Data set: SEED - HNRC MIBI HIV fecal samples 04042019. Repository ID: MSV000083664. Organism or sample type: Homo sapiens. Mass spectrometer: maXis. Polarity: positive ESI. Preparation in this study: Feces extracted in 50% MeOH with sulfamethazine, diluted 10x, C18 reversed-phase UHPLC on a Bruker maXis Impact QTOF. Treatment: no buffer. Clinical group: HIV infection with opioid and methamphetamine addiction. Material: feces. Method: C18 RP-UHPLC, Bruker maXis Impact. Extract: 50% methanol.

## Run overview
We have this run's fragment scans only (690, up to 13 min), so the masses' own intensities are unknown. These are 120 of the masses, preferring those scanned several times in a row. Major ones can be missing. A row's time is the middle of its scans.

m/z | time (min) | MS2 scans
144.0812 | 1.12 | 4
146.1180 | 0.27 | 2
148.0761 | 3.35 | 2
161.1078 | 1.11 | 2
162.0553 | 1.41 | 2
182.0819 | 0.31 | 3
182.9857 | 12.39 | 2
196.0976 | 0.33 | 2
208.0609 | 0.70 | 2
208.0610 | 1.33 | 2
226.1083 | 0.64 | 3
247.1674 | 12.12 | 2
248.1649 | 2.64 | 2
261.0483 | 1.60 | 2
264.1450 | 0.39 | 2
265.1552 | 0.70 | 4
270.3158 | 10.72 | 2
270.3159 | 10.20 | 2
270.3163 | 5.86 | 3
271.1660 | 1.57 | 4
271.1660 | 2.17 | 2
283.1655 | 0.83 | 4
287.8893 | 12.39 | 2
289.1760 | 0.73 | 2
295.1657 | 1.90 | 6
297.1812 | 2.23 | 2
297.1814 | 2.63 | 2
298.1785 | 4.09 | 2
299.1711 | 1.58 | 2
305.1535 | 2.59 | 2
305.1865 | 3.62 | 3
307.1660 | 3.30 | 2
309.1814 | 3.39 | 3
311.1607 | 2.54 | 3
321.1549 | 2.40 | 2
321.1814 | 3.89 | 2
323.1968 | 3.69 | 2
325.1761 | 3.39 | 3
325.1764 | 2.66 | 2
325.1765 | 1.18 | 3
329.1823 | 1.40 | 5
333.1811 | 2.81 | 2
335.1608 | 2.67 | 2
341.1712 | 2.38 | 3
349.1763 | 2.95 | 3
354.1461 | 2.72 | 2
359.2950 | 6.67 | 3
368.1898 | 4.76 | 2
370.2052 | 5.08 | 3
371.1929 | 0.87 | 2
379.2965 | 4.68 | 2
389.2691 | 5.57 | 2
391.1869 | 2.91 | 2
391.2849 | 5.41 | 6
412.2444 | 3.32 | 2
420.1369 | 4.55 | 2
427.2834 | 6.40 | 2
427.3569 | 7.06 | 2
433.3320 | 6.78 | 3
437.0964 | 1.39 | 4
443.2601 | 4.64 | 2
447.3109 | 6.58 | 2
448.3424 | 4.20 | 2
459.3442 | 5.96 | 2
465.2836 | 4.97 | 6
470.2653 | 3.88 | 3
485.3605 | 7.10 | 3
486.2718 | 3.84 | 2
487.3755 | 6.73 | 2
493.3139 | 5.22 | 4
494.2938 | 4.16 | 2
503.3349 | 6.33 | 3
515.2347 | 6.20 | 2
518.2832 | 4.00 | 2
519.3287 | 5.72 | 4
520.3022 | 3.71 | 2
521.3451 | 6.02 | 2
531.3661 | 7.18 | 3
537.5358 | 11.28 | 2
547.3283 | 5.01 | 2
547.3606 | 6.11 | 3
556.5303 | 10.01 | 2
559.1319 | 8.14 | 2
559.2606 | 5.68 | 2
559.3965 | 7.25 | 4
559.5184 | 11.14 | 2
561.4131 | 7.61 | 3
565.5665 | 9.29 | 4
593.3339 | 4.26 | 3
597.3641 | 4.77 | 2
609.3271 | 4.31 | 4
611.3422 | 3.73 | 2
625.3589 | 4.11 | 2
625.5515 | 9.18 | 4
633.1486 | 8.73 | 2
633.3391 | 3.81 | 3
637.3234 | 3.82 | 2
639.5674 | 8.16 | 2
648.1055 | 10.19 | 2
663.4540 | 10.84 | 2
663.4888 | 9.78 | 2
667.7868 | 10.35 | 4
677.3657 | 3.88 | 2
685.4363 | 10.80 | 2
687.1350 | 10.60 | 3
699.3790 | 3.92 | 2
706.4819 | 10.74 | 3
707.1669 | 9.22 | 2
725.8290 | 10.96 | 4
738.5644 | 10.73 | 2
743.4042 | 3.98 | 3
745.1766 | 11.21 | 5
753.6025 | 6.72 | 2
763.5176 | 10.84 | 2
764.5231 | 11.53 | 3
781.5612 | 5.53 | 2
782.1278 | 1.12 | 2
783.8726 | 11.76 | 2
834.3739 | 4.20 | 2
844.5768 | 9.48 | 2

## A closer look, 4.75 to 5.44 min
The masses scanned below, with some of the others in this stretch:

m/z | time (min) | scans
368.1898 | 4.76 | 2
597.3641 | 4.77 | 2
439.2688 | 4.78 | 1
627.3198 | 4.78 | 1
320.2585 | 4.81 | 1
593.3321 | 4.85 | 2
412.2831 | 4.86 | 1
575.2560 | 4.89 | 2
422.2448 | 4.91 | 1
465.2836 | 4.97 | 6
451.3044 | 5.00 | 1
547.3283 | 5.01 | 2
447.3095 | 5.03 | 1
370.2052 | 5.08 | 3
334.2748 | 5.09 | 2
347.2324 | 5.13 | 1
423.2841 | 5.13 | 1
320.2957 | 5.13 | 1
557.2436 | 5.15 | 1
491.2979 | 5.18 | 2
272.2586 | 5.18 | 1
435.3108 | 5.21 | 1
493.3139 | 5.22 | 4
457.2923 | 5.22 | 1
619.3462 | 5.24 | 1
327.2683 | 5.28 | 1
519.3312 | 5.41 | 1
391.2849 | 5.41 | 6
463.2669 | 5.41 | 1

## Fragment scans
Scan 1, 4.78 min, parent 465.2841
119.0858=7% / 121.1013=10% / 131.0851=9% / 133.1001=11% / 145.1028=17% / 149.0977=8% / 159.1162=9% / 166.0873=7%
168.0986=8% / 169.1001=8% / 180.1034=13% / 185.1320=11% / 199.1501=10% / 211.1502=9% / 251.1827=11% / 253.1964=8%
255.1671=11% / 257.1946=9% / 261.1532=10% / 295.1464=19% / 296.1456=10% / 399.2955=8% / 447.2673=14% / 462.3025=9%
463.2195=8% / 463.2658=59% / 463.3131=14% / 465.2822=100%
Low-mass fragments fit 166.0873 C9H12NO2+, 131.0851 C10H11+, 121.1013 C9H13+, 119.0858 C9H11+.

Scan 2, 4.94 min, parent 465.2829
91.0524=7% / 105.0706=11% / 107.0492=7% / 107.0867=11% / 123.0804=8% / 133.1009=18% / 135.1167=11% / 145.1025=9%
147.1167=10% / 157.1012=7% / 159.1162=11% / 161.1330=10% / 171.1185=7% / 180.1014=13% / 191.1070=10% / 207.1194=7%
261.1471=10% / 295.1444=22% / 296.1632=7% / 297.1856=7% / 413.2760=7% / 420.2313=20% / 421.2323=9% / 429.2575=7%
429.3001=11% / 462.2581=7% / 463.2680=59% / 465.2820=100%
Best ion formula, uncertain: C24H42NaO7+.

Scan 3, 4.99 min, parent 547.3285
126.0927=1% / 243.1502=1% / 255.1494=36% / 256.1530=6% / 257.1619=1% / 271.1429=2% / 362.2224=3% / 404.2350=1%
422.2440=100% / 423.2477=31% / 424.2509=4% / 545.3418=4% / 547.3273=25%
Likely formula C32H42N4O4 ([M+H]+, ion C32H43N4O4+). Estimated probability 0.80. Likely class: Tetrapyrroles and derivatives.
Assigned peaks: m/z 255.1494 C16H19N2O+; m/z 422.2440 C25H32N3O3+ (C7H11NO lost); m/z 547.3273 C32H43N4O4+ precursor

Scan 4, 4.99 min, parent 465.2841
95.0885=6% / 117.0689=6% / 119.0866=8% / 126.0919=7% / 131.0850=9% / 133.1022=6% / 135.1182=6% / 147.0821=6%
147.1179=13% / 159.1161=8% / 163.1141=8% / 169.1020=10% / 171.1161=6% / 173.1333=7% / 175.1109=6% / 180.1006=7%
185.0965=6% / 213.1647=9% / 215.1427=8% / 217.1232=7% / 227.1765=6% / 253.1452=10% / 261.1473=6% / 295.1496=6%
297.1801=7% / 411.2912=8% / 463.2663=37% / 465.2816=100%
Low-mass fragments fit 173.1333 C13H17+, 169.1020 C13H13+, 133.1022 C10H13+, 131.0850 C10H11+, 126.0919 C7H12NO+.

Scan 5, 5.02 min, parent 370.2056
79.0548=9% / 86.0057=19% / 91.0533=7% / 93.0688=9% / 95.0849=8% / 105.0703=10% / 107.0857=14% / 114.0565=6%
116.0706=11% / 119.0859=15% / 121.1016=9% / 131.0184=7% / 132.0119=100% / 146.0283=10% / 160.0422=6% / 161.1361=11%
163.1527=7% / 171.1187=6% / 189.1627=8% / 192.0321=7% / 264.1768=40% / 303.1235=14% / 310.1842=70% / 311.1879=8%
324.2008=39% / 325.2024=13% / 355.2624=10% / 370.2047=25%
Likely formula C19H31NO4S ([M+H]+, ion C19H32NO4S+). Estimated probability 0.84. Likely class: Carboxylic acids and derivatives.
Assigned peaks: m/z 79.0548 C6H7+; m/z 86.0057 C3H4NS+; m/z 95.0849 C7H11+; m/z 105.0703 C8H9+; m/z 107.0857 C8H11+; m/z 116.0706 C5H10NO2+; m/z 119.0859 C9H11+; m/z 121.1016 C9H13+; m/z 132.0119 C4H6NO2S+; m/z 160.0422 C6H10NO2S+; m/z 161.1361 C9H21S+; m/z 192.0321 C6H10NO4S+ (C13H22 lost); m/z 310.1842 C17H28NO2S+ (C2H4O2 lost); m/z 324.2008 C18H30NO2S+ (CH2O2 lost); m/z 370.2047 C19H32NO4S+ precursor

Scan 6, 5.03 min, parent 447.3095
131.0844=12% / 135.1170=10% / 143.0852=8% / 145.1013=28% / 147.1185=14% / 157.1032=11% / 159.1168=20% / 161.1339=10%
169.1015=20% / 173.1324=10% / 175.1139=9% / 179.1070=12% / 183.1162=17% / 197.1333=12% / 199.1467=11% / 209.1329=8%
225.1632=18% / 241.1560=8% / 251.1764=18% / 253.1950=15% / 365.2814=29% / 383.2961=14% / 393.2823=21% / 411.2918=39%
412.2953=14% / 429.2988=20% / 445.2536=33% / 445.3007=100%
Best ion formula, uncertain: C27H43O5+.

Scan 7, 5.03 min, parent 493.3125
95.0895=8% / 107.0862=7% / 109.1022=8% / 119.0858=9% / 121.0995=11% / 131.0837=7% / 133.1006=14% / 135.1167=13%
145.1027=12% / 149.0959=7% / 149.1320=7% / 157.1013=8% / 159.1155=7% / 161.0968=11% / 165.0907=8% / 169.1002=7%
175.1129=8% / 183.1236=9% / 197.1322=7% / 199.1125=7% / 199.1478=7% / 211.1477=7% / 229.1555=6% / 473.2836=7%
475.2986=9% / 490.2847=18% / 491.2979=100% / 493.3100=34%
Low-mass fragments fit 157.1013 C12H13+, 149.1320 C11H17+, 135.1167 C10H15+, 119.0858 C9H11+, 109.1022 C8H13+, 107.0862 C8H11+.

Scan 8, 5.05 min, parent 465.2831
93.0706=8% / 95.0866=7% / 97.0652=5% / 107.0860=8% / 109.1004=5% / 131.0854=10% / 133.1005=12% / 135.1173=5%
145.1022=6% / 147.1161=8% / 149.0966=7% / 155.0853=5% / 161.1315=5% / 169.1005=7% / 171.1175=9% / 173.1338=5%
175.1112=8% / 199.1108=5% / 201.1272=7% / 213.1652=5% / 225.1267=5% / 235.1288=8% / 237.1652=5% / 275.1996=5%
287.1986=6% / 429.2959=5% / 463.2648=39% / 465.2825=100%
Low-mass fragments fit 171.1175 C13H15+, 155.0853 C12H11+, 149.0966 C10H13O+, 145.1022 C11H13+, 135.1173 C10H15+, 131.0854 C10H11+, 107.0860 C8H11+, 97.0652 C6H9O+, 93.0706 C7H9+.

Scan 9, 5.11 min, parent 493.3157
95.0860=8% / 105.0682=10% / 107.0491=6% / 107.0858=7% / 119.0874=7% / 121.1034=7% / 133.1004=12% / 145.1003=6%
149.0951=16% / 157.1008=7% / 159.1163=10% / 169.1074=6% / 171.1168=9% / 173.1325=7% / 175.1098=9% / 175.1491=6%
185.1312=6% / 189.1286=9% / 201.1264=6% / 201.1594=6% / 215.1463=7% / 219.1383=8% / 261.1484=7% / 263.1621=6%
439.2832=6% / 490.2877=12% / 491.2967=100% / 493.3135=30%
Best ion formula, uncertain: C28H45O7+.

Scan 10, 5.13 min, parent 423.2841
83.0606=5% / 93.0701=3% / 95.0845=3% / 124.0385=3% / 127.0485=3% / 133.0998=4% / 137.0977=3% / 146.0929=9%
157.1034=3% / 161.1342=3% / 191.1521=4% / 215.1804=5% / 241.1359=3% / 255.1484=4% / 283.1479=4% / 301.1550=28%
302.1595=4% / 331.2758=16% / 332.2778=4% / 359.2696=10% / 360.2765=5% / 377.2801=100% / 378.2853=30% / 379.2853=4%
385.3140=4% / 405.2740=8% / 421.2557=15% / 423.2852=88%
Mass differences fit CH2O2 to 377.2801. Low-mass fragments fit 83.0606 C4H7N2+.

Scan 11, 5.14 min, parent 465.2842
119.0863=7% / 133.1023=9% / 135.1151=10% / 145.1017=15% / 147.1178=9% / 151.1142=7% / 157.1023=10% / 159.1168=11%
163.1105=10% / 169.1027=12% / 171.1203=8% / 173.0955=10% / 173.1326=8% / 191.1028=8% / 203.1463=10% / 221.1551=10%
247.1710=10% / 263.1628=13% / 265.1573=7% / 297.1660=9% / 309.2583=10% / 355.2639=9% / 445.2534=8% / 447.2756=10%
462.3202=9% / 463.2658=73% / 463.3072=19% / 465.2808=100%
Mass differences fit H2O to 447.2756. Low-mass fragments fit 173.1326 C13H17+, 159.1168 C12H15+, 147.1178 C11H15+, 145.1017 C11H13+, 119.0863 C9H11+.

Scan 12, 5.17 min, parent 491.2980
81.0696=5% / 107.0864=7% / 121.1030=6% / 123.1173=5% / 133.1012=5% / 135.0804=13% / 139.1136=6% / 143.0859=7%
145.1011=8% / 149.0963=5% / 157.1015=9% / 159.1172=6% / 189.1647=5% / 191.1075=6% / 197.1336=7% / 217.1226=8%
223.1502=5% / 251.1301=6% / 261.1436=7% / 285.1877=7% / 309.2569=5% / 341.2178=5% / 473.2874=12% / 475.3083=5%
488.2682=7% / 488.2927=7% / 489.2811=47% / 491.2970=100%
Best ion formula, uncertain: C26H44NaO7+.

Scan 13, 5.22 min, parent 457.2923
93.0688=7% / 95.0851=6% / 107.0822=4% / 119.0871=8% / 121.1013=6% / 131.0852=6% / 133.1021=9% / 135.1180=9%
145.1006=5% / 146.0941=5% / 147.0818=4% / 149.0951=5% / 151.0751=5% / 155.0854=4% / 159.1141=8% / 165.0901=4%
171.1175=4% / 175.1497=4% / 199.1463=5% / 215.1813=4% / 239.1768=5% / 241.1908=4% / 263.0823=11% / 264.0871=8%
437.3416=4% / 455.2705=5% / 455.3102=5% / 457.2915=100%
Composition C26H42NaO5+; not identified further. This ion alone may not settle the call.

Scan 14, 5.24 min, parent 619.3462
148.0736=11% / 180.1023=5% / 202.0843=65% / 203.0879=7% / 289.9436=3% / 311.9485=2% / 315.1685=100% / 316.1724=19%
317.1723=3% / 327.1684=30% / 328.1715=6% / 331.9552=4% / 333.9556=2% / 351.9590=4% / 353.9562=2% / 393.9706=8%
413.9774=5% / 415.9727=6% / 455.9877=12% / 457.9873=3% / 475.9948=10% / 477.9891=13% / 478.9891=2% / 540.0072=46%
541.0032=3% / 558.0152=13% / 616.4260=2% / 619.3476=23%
Likely Stercobilinogen, CCC1C(=O)NC(Cc2[nH]c(Cc3[nH]c(CC4NC(=O)C(C)C4CC)c(C)c3CCC(=O)O)c(CCC(=O)O)c2C)C1C (C33H48N4O6, [M+Na]+). Estimated probability 0.71.
Possible structures for C33H48N4O6 [M+Na]+ (probability): Stercobilinogen, CCC1C(=O)NC(Cc2[nH]c(Cc3[nH]c(CC4NC(=O)C(C)C4CC)c(C)c3CCC(=O)O)c(CCC(=O)O)c2C)C1C 0.71; something else 0.29
Assigned peaks: m/z 148.0736 C7H11NNaO+; m/z 180.1023 C10H14NO2+; m/z 202.0843 C10H13NNaO2+; m/z 315.1685 C16H24N2NaO3+; m/z 619.3476 C33H48N4NaO6+ precursor

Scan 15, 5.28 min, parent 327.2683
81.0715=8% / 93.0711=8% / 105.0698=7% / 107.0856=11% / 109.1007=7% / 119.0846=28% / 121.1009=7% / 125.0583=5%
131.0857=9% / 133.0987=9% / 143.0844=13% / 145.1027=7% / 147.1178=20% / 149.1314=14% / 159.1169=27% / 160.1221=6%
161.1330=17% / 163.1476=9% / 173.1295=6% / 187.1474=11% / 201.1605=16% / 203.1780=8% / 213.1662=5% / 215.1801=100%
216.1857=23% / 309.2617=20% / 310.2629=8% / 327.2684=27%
Formula candidates: C23H35O+ 0.91. Under C23H35O+: assigned product ions: 215.1801 C16H23+, 163.1476 C12H19+, 161.1330 C12H17+, 159.1169 C12H15+, 147.1178 C11H15+, 131.0857 C10H11+, 121.1009 C9H13+, 109.1007 C8H13+, 107.0856 C8H11+, 105.0698 C8H9+.

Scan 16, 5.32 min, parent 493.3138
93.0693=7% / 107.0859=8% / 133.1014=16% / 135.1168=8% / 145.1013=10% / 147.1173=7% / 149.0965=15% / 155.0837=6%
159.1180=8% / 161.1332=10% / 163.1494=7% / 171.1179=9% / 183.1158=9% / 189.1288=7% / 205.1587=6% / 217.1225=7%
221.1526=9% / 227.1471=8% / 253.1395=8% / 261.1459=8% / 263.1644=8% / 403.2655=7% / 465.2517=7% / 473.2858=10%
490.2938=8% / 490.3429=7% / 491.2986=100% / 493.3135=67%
Low-mass fragments fit 171.1179 C13H15+, 161.1332 C12H17+, 149.0965 C10H13O+, 147.1173 C11H15+, 145.1013 C11H13+, 135.1168 C10H15+, 133.1014 C10H13+, 107.0859 C8H11+, 93.0693 C7H9+.

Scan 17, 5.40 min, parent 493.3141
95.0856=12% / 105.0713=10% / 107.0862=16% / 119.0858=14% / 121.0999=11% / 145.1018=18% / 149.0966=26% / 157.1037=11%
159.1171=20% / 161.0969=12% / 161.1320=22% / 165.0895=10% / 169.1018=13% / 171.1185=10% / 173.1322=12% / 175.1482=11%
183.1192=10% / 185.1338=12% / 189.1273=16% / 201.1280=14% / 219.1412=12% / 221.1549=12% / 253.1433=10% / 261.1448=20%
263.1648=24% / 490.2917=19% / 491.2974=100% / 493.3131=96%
Low-mass fragments fit 173.1322 C13H17+, 169.1018 C13H13+, 159.1171 C12H15+, 149.0966 C10H13O+, 145.1018 C11H13+, 119.0858 C9H11+, 107.0862 C8H11+, 95.0856 C7H11+.

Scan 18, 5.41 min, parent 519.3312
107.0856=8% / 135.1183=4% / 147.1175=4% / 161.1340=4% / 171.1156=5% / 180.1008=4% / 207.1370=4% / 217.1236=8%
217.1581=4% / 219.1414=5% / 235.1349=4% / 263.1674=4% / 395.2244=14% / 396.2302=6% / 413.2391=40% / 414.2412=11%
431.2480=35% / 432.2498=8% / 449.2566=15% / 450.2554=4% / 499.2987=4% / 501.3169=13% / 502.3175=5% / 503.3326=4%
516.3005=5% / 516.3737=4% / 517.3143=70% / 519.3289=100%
Best ion formula, uncertain: C28H48NaO7+. This scan alone may not settle the call.

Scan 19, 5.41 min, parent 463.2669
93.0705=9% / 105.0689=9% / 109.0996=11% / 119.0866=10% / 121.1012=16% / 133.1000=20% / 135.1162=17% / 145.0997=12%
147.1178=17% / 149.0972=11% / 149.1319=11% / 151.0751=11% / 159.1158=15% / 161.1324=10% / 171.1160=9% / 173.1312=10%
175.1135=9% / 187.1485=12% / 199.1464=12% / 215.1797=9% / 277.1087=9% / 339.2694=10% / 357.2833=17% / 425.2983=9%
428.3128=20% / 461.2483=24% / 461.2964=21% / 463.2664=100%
Composition C24H40NaO7+; not identified further. Estimated probability 0.91.
Assigned peaks: m/z 93.0705 C7H9+; m/z 119.0866 C9H11+; m/z 121.1012 C9H13+; m/z 135.1162 C10H15+; m/z 147.1178 C11H15+; m/z 149.0972 C10H13O+; m/z 149.1319 C11H17+; m/z 151.0751 C9H11O2+; m/z 161.1324 C12H17+; m/z 187.1485 C14H19+; m/z 215.1797 C16H23+; m/z 463.2664 C24H40NaO7+ precursor

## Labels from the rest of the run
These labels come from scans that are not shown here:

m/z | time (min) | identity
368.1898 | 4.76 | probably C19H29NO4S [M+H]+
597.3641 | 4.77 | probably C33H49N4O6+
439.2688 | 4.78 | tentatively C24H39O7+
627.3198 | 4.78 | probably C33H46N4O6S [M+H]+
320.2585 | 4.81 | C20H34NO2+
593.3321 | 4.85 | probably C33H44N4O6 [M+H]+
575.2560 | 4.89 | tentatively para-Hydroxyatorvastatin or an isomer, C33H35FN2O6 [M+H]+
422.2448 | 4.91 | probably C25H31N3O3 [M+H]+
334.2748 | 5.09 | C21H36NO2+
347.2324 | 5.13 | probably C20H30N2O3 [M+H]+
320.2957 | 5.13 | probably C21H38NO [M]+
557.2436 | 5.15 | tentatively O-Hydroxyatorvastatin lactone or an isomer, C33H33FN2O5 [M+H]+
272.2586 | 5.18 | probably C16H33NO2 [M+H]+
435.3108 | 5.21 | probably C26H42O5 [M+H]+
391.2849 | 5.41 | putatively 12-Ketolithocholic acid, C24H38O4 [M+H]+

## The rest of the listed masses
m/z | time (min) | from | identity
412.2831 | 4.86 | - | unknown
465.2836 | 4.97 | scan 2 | tentatively C24H42NaO7+
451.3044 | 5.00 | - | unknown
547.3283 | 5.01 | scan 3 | probably C32H42N4O4 [M+H]+
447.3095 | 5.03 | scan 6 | tentatively C27H43O5+
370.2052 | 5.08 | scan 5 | probably C19H31NO4S [M+H]+
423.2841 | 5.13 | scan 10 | unknown
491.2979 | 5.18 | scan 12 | tentatively C26H44NaO7+
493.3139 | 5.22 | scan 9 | tentatively C28H45O7+
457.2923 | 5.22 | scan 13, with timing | probably [M+Na]+ of the molecule that gives 435.3108 (C26H42O5)
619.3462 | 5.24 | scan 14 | likely Stercobilinogen, C33H48N4O6 [M+Na]+
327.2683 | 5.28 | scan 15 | unknown
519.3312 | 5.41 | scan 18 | tentatively C28H48NaO7+
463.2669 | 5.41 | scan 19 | C24H40NaO7+

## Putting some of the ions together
- At 5.21 min, 2 masses probably come from one molecule, C26H42O5: 435.3108 [M+H]+ and 457.2923 [M+Na]+.